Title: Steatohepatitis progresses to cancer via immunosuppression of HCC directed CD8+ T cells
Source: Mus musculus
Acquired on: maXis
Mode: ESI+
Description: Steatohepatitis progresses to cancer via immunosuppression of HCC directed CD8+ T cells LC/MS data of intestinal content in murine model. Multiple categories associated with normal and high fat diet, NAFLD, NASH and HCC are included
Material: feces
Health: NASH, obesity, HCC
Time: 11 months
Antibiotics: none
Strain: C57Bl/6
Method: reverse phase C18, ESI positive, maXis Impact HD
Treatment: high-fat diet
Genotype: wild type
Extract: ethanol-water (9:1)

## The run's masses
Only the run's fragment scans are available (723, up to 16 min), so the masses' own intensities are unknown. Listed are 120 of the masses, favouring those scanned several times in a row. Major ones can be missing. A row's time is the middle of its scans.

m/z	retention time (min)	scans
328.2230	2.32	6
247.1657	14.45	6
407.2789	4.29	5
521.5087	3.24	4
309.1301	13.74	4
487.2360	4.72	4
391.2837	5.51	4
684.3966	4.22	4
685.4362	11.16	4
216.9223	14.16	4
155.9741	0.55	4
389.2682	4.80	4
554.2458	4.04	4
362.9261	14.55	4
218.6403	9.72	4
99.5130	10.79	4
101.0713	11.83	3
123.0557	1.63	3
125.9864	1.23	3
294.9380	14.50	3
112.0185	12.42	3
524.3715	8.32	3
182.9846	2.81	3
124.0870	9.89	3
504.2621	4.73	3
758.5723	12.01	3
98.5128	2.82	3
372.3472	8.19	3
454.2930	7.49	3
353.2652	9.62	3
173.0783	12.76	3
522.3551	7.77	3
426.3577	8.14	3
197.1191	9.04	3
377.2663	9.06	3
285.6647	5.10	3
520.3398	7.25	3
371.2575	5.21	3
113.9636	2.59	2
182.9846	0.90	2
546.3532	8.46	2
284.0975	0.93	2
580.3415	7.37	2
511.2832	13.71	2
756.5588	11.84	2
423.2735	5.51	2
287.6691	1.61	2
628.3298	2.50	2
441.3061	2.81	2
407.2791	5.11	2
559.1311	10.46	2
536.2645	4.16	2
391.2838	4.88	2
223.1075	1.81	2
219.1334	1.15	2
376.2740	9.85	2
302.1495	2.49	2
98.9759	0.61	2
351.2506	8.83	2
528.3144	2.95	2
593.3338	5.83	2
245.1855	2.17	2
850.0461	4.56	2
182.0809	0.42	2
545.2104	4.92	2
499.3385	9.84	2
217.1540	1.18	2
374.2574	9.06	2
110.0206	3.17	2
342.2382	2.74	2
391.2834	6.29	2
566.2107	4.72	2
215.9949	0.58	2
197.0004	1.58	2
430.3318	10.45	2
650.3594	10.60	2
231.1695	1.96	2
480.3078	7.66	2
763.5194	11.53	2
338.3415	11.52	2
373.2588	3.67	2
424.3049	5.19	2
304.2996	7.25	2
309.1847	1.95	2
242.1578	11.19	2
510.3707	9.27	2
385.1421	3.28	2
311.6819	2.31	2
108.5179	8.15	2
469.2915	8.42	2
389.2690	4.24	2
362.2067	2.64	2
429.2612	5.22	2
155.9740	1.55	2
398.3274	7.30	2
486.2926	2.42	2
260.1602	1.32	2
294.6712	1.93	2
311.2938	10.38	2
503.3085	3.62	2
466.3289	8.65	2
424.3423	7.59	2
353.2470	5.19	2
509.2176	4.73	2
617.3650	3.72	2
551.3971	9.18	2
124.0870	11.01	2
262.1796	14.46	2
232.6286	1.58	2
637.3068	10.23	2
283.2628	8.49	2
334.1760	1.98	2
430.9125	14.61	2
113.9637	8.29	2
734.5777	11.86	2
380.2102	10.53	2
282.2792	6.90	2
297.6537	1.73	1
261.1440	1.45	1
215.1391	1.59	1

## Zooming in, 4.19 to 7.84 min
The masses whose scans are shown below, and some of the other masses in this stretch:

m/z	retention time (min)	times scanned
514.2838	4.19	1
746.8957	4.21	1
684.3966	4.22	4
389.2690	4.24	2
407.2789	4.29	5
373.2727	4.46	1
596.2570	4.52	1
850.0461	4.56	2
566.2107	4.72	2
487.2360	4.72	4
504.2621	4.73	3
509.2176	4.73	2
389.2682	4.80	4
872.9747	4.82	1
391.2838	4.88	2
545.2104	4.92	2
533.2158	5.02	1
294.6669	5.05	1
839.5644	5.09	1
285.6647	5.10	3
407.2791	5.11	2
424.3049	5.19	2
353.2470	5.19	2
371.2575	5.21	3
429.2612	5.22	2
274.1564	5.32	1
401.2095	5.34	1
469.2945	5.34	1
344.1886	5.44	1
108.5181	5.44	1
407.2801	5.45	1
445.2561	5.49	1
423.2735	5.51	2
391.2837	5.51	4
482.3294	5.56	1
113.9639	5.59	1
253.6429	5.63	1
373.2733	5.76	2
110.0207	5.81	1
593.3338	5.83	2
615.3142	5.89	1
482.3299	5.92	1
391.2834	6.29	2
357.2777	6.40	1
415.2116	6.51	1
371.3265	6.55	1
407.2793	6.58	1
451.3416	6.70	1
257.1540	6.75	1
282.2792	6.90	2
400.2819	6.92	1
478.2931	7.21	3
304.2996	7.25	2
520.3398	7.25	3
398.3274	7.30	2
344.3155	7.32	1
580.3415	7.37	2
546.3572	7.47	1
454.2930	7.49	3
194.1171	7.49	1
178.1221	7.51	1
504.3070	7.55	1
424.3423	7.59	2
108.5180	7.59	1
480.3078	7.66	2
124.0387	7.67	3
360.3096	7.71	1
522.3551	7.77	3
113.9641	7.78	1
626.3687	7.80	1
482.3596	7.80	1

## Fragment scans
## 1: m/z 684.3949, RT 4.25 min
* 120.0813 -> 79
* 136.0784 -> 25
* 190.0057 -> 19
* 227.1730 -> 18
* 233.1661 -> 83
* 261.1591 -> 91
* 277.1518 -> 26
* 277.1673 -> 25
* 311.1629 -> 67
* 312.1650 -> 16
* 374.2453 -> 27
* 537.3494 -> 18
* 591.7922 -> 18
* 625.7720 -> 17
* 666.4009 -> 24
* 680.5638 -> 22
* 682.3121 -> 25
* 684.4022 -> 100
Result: Likely formula C36H53N5O8 ([M+H]+, ion C36H54N5O8+). Likely class: Carboxylic acids and derivatives. This scan alone may not settle the call.
Assigned peaks:
- 120.0813 = C8H10N+
- 233.1661 = C14H21N2O+
- 261.1591 = C15H21N2O2+
- 537.3494 = C29H49N2O7+
- 684.4022 = precursor

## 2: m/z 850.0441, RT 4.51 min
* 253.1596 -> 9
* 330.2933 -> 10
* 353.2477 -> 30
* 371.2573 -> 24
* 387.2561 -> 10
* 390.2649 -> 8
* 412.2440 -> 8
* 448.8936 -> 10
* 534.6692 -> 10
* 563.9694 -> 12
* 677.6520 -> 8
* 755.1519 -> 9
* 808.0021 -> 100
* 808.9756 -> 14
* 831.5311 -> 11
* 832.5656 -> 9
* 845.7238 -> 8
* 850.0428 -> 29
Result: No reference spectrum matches. No confident formula. Losses from the precursor: C3H6 to 808.0021.

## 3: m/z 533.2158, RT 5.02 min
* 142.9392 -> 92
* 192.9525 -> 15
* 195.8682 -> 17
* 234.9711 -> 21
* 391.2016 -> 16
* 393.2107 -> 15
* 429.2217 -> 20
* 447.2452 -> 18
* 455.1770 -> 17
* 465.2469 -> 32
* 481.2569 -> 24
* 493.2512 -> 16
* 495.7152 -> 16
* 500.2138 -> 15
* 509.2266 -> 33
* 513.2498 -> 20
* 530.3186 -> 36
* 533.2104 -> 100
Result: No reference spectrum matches. No confident formula.

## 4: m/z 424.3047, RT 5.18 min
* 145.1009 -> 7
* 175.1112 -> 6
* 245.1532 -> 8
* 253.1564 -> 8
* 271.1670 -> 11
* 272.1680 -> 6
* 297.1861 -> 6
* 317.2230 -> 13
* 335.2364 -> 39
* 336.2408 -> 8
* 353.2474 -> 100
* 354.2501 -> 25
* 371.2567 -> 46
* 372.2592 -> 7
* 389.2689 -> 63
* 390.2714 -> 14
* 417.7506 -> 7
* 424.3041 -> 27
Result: Likely 7-Ketodeoxycholic acid, CC(CCC(=O)O)C1CCC2C3C(=O)CC4CC(O)CCC4(C)C3CC(O)C12C or a close isomer (C24H38O5, [M+NH4]+). Likely class: Steroids and steroid derivatives.
Possible structures for C24H38O5 [M+NH4]+ (probability):
- 7-Ketodeoxycholic acid, CC(CCC(=O)O)C1CCC2C3C(=O)CC4CC(O)CCC4(C)C3CC(O)C12C 46%
- none of these 54%
Assigned peaks:
- 145.1009 = C11H13+
- 175.1112 = C12H15O+
- 335.2364 = C24H31O+
- 353.2474 = C24H33O2+
- 371.2567 = C24H35O3+
- 389.2689 = C24H37O4+
- 424.3041 = precursor

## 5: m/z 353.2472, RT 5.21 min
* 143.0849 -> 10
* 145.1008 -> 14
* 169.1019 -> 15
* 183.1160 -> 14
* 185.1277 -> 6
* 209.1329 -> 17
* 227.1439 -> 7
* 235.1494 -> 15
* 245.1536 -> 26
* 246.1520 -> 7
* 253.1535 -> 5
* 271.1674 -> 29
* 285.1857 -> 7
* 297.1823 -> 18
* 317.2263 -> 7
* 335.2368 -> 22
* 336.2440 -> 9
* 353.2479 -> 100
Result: The ion is C24H33O2+. Likely class: Steroids and steroid derivatives. May be an in-source fragment.
Assigned peaks:
- 143.0849 = C11H11+
- 145.1008 = C11H13+
- 169.1019 = C13H13+
- 183.1160 = C14H15+
- 209.1329 = C16H17+
- 227.1439 = C16H19O+
- 235.1494 = C18H19+
- 245.1536 = C16H21O2+
- 271.1674 = C18H23O2+
- 285.1857 = C19H25O2+
- 297.1823 = C20H25O2+
- 317.2263 = C24H29+
- 335.2368 = C24H31O+
- 353.2479 = precursor

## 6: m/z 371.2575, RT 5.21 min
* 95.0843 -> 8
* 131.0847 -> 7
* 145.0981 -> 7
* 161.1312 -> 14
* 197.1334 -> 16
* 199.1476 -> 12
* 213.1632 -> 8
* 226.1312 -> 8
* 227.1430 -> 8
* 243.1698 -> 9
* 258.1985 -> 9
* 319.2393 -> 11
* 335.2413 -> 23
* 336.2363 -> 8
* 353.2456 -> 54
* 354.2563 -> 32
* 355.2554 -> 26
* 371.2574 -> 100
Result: Comes out with scan 4, and the two masses fit one molecule, C24H38O5, as [M+NH4]+ there and [M+H-2H2O]+ here. So this ion is probably C24H35O3+.
Assigned peaks:
- 95.0843 = C7H11+
- 131.0847 = C10H11+
- 161.1312 = C12H17+
- 197.1334 = C15H17+
- 199.1476 = C15H19+
- 213.1632 = C16H21+
- 227.1430 = C16H19O+
- 353.2456 = C24H33O2+
- 371.2574 = precursor

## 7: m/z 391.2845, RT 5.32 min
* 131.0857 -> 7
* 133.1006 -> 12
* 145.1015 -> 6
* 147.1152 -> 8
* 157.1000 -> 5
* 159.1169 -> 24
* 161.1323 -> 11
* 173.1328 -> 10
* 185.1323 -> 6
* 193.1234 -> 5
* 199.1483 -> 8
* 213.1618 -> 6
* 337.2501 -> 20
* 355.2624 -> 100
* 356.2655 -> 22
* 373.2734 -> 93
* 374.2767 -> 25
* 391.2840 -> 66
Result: The ion is C24H39O4+. Likely class: Steroids and steroid derivatives.
Assigned peaks:
- 131.0857 = C10H11+
- 133.1006 = C10H13+
- 145.1015 = C11H13+
- 147.1152 = C11H15+
- 157.1000 = C12H13+
- 159.1169 = C12H15+
- 161.1323 = C12H17+
- 173.1328 = C13H17+
- 185.1323 = C14H17+
- 193.1234 = C12H17O2+
- 199.1483 = C15H19+
- 213.1618 = C16H21+
- 337.2501 = C24H33O+
- 355.2624 = C24H35O2+
- 373.2734 = C24H37O3+
- 391.2840 = precursor

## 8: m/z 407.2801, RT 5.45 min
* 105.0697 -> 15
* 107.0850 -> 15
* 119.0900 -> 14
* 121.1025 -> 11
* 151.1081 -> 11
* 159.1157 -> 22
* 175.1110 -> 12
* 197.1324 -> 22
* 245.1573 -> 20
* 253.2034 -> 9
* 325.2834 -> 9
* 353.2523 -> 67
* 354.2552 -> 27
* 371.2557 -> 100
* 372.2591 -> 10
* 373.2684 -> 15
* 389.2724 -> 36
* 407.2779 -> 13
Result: The ion is C24H39O5+. Likely class: Steroids and steroid derivatives.
Assigned peaks:
- 105.0697 = C8H9+
- 107.0850 = C8H11+
- 121.1025 = C9H13+
- 159.1157 = C12H15+
- 175.1110 = C12H15O+
- 197.1324 = C15H17+
- 371.2557 = C24H35O3+
- 389.2724 = C24H37O4+
- 407.2779 = precursor

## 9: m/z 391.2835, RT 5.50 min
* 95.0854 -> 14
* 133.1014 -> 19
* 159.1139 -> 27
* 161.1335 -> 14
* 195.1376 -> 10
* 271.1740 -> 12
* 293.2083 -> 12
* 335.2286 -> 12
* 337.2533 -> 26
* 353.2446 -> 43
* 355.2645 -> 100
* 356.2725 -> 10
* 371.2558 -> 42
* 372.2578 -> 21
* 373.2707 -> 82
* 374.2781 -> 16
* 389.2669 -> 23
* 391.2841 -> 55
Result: The ion is C24H39O4+.
Assigned peaks:
- 95.0854 = C7H11+
- 133.1014 = C10H13+
- 161.1335 = C12H17+
- 195.1376 = C12H19O2+
- 293.2083 = C18H29O3+
- 337.2533 = C24H33O+
- 355.2645 = C24H35O2+
- 373.2707 = C24H37O3+
- 391.2841 = precursor

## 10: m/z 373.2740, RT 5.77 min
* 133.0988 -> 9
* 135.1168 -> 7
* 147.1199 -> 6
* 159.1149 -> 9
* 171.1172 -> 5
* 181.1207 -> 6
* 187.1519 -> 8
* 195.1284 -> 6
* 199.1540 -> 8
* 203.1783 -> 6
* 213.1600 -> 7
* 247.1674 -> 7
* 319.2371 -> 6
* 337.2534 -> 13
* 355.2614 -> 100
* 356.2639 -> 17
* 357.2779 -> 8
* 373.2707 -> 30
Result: The ion is C24H37O3+. Likely class: Steroids and steroid derivatives.
Assigned peaks:
- 135.1168 = C10H15+
- 171.1172 = C13H15+
- 181.1207 = C11H17O2+
- 203.1783 = C15H23+
- 247.1674 = C16H23O2+
- 337.2534 = C24H33O+
- 355.2614 = C24H35O2+
- 373.2707 = precursor

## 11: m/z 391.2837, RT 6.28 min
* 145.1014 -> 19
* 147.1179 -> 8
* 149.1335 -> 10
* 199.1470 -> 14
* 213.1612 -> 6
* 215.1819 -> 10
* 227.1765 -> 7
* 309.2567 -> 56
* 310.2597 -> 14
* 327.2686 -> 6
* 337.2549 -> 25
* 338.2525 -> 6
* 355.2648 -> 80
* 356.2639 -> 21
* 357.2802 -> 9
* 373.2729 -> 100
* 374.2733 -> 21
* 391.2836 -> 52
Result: Tentative: 12-Ketolithocholic acid (C24H38O4, [M+H]+), CC(CCC(=O)O)C1CCC2C3CCC4CC(O)CCC4(C)C3CC(=O)C12C, or a close isomer. Class: Steroids and steroid derivatives.
Assigned peaks:
- 145.1014 = C11H13+
- 149.1335 = C11H17+
- 199.1470 = C15H19+
- 309.2567 = C23H33+
- 327.2686 = C23H35O+
- 337.2549 = C24H33O+
- 355.2648 = C24H35O2+
- 373.2729 = C24H37O3+
- 391.2836 = precursor

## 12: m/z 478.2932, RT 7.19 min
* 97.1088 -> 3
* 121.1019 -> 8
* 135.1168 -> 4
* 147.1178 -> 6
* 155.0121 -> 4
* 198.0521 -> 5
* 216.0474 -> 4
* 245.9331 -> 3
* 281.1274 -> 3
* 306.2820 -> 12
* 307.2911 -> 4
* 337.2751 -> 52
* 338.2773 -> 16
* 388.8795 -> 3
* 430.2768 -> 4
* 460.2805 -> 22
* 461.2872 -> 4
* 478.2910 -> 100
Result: Level 3: LPE 18:2 | C23H44NO7P | [M+H]+.
Assigned peaks:
- 121.1019 = C9H13+
- 135.1168 = C10H15+
- 147.1178 = C11H15+
- 198.0521 = C5H13NO5P+
- 306.2820 = C20H36NO+
- 337.2751 = C21H37O3+
- 460.2805 = C23H43NO6P+
- 478.2910 = precursor

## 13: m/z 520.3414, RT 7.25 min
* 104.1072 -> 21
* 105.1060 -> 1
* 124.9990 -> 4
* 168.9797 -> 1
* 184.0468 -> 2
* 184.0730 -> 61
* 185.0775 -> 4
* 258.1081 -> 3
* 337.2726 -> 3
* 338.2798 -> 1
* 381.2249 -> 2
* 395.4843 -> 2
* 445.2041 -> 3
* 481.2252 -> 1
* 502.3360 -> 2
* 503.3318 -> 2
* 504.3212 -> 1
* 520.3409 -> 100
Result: LPC 18:2, C26H50NO7P, [M+H]+; lysophosphatidylcholine by its class-specific fragments.
Assigned peaks:
- 104.1072 = C5H14NO+
- 124.9990 = C2H6O4P+
- 184.0730 = C5H15NO4P+
- 258.1081 = C8H21NO6P+
- 337.2726 = C21H37O3+
- 520.3409 = precursor

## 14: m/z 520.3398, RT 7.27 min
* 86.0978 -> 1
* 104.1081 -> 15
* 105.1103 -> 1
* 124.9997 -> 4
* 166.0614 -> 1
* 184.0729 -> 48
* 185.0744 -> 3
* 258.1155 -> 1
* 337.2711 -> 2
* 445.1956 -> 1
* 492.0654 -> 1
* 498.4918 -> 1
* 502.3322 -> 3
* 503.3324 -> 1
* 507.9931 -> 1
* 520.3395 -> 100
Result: Fragments are those of a lysophosphatidylcholine. Mass fits LPC 18:2, C26H50NO7P, as [M+H]+.
Assigned peaks:
- 104.1081 = C5H14NO+
- 124.9997 = C2H6O4P+
- 184.0729 = C5H15NO4P+
- 337.2711 = C21H37O3+
- 502.3322 = C26H49NO6P+
- 520.3395 = precursor

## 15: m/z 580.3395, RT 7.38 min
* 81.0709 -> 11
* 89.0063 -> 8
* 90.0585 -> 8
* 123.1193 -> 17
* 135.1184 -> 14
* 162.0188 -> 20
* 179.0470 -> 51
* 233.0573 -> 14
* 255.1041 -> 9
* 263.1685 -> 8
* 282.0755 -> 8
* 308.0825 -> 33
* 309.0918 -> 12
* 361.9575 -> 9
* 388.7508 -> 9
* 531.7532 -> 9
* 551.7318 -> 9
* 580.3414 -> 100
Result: Ion formula probably C30H50N3O6S+. This scan alone may not settle the call.
Possible structures for C30H49N3O6S [M+H]+ (probability):
- CC(C)=CCCC(C)=CCCC(C)=CCCC(C)=CCNC(CCC(=O)NC(CS)C(=O)NCC(=O)O)C(=O)O 24%
- CC(C)=CCCC(C)=CCCC(C)=CCCC(C)=CCSCC(NC(=O)CCC(N)C(=O)O)C(=O)NCC(=O)O 19%
- none of these 57%
Assigned peaks:
- 81.0709 = C6H9+
- 89.0063 = C3H5OS+
- 135.1184 = C10H15+
- 263.1685 = C13H27O3S+
- 580.3414 = precursor

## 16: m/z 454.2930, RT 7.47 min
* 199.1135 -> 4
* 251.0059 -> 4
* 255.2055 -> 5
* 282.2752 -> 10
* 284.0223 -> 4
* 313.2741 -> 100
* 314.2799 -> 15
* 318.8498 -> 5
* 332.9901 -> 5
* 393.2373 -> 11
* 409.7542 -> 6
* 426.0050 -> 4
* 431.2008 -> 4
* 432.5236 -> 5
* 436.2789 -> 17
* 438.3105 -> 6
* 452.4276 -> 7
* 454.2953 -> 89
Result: [M+H]+ of LPE 16:0, C21H44NO7P (rule-based lipid annotation).
Assigned peaks:
- 313.2741 = C19H37O3+
- 393.2373 = C19H38O6P+
- 436.2789 = C21H43NO6P+
- 454.2953 = precursor

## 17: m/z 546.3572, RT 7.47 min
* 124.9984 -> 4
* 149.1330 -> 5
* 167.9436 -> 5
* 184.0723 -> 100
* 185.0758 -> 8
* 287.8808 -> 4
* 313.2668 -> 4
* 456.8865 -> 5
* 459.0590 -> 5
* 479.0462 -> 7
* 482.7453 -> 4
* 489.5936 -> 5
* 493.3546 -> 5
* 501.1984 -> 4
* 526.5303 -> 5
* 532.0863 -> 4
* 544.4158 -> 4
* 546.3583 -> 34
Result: Likely formula C28H52NO7P ([M+H]+, ion C28H53NO7P+). Likely class: Glycerophospholipids.
Assigned peaks:
- 124.9984 = C2H6O4P+
- 149.1330 = C11H17+
- 184.0723 = C5H15NO4P+
- 546.3583 = precursor

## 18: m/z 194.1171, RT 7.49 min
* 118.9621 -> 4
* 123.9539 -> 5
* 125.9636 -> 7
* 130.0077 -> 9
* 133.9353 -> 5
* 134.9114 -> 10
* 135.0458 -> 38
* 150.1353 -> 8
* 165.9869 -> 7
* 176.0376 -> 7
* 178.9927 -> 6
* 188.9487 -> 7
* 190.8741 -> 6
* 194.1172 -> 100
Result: The ion is C11H16NO2+. This scan alone may not settle the call.

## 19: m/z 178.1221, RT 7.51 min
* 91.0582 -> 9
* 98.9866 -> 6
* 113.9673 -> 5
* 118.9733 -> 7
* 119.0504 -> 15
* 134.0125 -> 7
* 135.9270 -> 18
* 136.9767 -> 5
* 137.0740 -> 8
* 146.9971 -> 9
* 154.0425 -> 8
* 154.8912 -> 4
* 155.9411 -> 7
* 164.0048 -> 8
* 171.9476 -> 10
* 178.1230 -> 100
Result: Ion formula probably C11H16NO+. This scan alone may not settle the call.

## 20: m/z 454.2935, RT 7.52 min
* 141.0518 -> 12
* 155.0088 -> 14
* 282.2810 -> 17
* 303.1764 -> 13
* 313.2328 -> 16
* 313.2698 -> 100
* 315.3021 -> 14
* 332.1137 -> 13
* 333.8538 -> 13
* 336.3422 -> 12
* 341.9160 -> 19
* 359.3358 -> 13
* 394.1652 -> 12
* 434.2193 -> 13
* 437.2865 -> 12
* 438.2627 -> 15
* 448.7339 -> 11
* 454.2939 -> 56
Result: LPE 16:0, C21H44NO7P, [M+H]+; lysophosphatidylethanolamine by its class-specific fragments.
Assigned peaks:
- 155.0088 = C3H8O5P+
- 282.2810 = C18H36NO+
- 438.2627 = C20H41NO7P+
- 454.2939 = precursor

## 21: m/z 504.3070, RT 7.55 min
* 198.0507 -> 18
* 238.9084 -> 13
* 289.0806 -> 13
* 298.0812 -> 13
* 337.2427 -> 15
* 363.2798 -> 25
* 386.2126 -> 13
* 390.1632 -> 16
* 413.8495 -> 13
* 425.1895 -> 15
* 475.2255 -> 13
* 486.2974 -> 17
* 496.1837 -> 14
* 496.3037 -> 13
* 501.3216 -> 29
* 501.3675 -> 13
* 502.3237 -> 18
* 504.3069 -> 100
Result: The ion is C25H47NO7P+. This scan alone may not settle the call. Much of the strong signal is not assigned to this ion.

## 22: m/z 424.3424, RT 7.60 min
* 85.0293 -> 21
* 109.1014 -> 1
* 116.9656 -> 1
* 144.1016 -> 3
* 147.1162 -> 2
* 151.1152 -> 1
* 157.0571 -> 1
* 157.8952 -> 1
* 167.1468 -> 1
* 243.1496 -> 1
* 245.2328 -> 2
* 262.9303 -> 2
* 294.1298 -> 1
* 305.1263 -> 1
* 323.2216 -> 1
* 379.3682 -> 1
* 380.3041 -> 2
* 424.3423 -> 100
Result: The ion is C25H46NO4+.
Assigned peaks:
- 85.0293 = C4H5O2+
- 109.1014 = C8H13+
- 144.1016 = C7H14NO2+
- 147.1162 = C11H15+
- 323.2216 = C19H31O4+
- 424.3423 = precursor

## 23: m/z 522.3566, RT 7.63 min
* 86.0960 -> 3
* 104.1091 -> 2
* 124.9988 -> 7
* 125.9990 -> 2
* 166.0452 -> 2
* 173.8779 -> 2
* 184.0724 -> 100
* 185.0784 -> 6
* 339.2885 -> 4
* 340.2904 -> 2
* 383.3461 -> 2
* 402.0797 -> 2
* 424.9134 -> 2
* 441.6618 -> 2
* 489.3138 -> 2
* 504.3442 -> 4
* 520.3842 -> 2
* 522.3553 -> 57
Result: The ion is C26H53NO7P+. Likely class: Glycerophospholipids.
Assigned peaks:
- 124.9988 = C2H6O4P+
- 184.0724 = C5H15NO4P+
- 339.2885 = C21H39O3+
- 522.3553 = precursor

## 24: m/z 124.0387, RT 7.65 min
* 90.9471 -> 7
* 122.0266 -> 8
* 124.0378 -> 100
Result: Ion formula probably C6H6NO2+. This scan alone may not settle the call.

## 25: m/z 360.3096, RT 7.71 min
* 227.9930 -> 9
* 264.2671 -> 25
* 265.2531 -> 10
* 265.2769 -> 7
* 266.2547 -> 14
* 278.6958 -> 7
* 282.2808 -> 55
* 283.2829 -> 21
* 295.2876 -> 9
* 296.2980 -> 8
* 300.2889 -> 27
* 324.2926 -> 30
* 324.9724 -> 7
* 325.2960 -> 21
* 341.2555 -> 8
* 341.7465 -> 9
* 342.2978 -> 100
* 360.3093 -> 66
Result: Tentatively the lipid Cer 20:0;O3 (C20H41NO4, [M+H]+).
Assigned peaks:
- 264.2671 = C18H34N+
- 265.2531 = C18H33O+
- 282.2808 = C18H36NO+
- 300.2889 = C18H38NO2+
- 324.2926 = C20H38NO2+
- 342.2978 = C20H40NO3+
- 360.3093 = precursor

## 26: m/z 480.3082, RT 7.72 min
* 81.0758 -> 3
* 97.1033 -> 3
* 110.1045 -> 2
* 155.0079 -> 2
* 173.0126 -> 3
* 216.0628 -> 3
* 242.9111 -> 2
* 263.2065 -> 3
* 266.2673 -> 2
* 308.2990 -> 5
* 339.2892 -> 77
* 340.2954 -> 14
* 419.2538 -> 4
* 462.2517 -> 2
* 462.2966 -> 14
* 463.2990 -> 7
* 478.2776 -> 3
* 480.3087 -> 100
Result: Level 3: LPE 18:1 | C23H46NO7P | [M+H]+. Double-bond position and branching are not determined.
Assigned peaks:
- 216.0628 = C5H15NO6P+
- 339.2892 = C21H39O3+
- 419.2538 = C21H40O6P+
- 462.2966 = C23H45NO6P+
- 480.3087 = precursor

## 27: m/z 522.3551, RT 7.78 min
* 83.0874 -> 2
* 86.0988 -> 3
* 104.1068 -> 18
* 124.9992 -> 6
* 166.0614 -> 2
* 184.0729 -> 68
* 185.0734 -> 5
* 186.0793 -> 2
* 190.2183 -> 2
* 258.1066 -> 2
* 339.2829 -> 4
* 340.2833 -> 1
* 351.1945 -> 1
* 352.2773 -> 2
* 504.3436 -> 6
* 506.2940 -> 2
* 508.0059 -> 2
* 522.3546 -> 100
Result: [M+H]+ of LPC 18:1, C26H52NO7P (rule-based lipid annotation).
Assigned peaks:
- 104.1068 = C5H14NO+
- 124.9992 = C2H6O4P+
- 184.0729 = C5H15NO4P+
- 504.3436 = C26H51NO6P+
- 522.3546 = precursor

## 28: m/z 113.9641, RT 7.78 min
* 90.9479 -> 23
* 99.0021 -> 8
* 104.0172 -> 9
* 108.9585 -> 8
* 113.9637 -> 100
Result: Probably not a sample metabolite as such: iron adduct ion, FeC2H4NO+. This scan alone may not settle the call.

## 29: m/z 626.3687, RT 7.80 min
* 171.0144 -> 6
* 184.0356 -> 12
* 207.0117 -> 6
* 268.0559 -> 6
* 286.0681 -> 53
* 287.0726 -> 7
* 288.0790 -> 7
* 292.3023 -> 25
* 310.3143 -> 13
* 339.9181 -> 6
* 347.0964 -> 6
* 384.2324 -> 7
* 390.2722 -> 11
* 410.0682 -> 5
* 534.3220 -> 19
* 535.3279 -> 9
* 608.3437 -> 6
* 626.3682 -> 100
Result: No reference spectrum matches. Candidate ion formulas, none certain: C36H52NO8+ 0.09.

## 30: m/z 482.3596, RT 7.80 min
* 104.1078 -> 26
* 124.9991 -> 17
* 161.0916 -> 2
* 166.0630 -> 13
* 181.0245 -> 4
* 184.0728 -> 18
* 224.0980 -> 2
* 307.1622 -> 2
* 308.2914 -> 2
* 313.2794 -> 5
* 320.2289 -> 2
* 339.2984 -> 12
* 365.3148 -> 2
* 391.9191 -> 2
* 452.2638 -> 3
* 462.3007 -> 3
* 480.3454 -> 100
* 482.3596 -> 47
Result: The ion is C24H53NO6P+.

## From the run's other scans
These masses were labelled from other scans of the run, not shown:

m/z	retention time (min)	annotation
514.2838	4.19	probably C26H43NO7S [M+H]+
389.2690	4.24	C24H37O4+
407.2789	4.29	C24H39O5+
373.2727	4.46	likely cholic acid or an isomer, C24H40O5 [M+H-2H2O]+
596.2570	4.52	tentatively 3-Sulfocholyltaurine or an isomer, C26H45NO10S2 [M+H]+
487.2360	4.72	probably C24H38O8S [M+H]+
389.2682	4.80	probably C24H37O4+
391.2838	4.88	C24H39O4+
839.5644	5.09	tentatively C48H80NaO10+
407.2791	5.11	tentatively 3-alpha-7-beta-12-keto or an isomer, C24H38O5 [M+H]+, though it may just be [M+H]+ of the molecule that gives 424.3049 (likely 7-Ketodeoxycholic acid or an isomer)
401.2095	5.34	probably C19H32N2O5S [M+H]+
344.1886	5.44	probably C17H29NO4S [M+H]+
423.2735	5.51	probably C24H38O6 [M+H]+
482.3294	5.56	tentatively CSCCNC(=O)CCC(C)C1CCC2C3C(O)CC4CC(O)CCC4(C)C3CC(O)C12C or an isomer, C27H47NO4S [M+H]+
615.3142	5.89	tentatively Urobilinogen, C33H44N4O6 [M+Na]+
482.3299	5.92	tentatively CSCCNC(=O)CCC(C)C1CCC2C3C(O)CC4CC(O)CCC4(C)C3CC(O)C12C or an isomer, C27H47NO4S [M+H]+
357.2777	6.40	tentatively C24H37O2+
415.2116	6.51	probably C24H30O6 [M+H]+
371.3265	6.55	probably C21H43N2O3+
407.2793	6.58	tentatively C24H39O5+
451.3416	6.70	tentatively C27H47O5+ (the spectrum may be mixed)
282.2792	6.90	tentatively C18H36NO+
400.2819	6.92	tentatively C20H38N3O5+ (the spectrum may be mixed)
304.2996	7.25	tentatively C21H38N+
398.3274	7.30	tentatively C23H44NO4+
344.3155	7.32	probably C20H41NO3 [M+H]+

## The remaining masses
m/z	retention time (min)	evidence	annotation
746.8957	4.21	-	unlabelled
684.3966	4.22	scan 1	probably C36H53N5O8 [M+H]+
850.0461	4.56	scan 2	unlabelled
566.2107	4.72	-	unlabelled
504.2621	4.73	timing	probably [M+NH4]+ of the molecule that gives 487.2360 (C24H38O8S)
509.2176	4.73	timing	probably [M+Na]+ of the molecule that gives 487.2360 (C24H38O8S)
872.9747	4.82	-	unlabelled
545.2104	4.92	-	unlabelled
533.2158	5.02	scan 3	unlabelled
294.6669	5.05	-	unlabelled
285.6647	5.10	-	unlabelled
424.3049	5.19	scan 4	likely 7-Ketodeoxycholic acid or an isomer, C24H38O5 [M+NH4]+
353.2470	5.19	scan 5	C24H33O2+
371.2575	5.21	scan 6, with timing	probably [M+H-2H2O]+ of the molecule that gives 424.3049 (likely 7-Ketodeoxycholic acid or an isomer)
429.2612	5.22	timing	probably [M+Na]+ of the molecule that gives 424.3049 (likely 7-Ketodeoxycholic acid or an isomer)
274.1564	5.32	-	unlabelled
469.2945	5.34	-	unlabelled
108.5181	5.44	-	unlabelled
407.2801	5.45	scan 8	C24H39O5+
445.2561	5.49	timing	probably [M+Na]+ of the molecule that gives 423.2735 (C24H38O6)
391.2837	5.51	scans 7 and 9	C24H39O4+
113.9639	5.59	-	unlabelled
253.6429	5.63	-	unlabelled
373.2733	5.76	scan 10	C24H37O3+
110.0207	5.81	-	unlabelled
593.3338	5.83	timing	probably [M+H]+ of the molecule that gives 615.3142 (tentatively Urobilinogen)
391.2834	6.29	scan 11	tentatively 12-Ketolithocholic acid or an isomer, C24H38O4 [M+H]+
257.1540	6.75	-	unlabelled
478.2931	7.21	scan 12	LPE 18:2, C23H44NO7P [M+H]+
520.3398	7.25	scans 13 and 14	LPC 18:2, C26H50NO7P [M+H]+
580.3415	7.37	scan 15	tentatively C30H50N3O6S+
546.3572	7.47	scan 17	probably C28H52NO7P [M+H]+
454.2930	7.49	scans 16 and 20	LPE 16:0, C21H44NO7P [M+H]+
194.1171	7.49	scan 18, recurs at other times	probably C11H16NO2+ (perhaps background, or a peak's tail)
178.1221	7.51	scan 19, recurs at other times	tentatively C11H16NO+ (perhaps background, or a peak's tail)
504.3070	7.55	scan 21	probably C25H47NO7P+ (the spectrum may be mixed)
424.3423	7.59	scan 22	C25H46NO4+
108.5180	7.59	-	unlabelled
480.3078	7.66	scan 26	LPE 18:1, C23H46NO7P [M+H]+
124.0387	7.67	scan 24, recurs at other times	tentatively C6H6NO2+ (perhaps background, or a peak's tail)
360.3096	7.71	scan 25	tentatively Cer 20:0;O3, C20H41NO4 [M+H]+
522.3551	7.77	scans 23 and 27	LPC 18:1, C26H52NO7P [M+H]+
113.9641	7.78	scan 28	probably an iron adduct ion
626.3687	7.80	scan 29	unlabelled
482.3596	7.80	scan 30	probably C24H53NO6P+

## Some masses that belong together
- At 4.72 min, 3 masses probably come from one molecule, C24H38O8S: 487.2360 [M+H]+, 509.2176 [M+Na]+ and 504.2621 [M+NH4]+.
- At 5.19 min, 3 masses probably come from one molecule, likely 7-Ketodeoxycholic acid or an isomer (C24H38O5): 424.3049 [M+NH4]+, 429.2612 [M+Na]+ and 371.2575 [M+H-2H2O]+.
- At 5.51 min, 2 masses probably come from one molecule, C24H38O6: 423.2735 [M+H]+ and 445.2561 [M+Na]+.
- At 5.89 min, 2 masses probably come from one molecule, tentatively Urobilinogen (C33H44N4O6): 615.3142 [M+Na]+ and 593.3338 [M+H]+.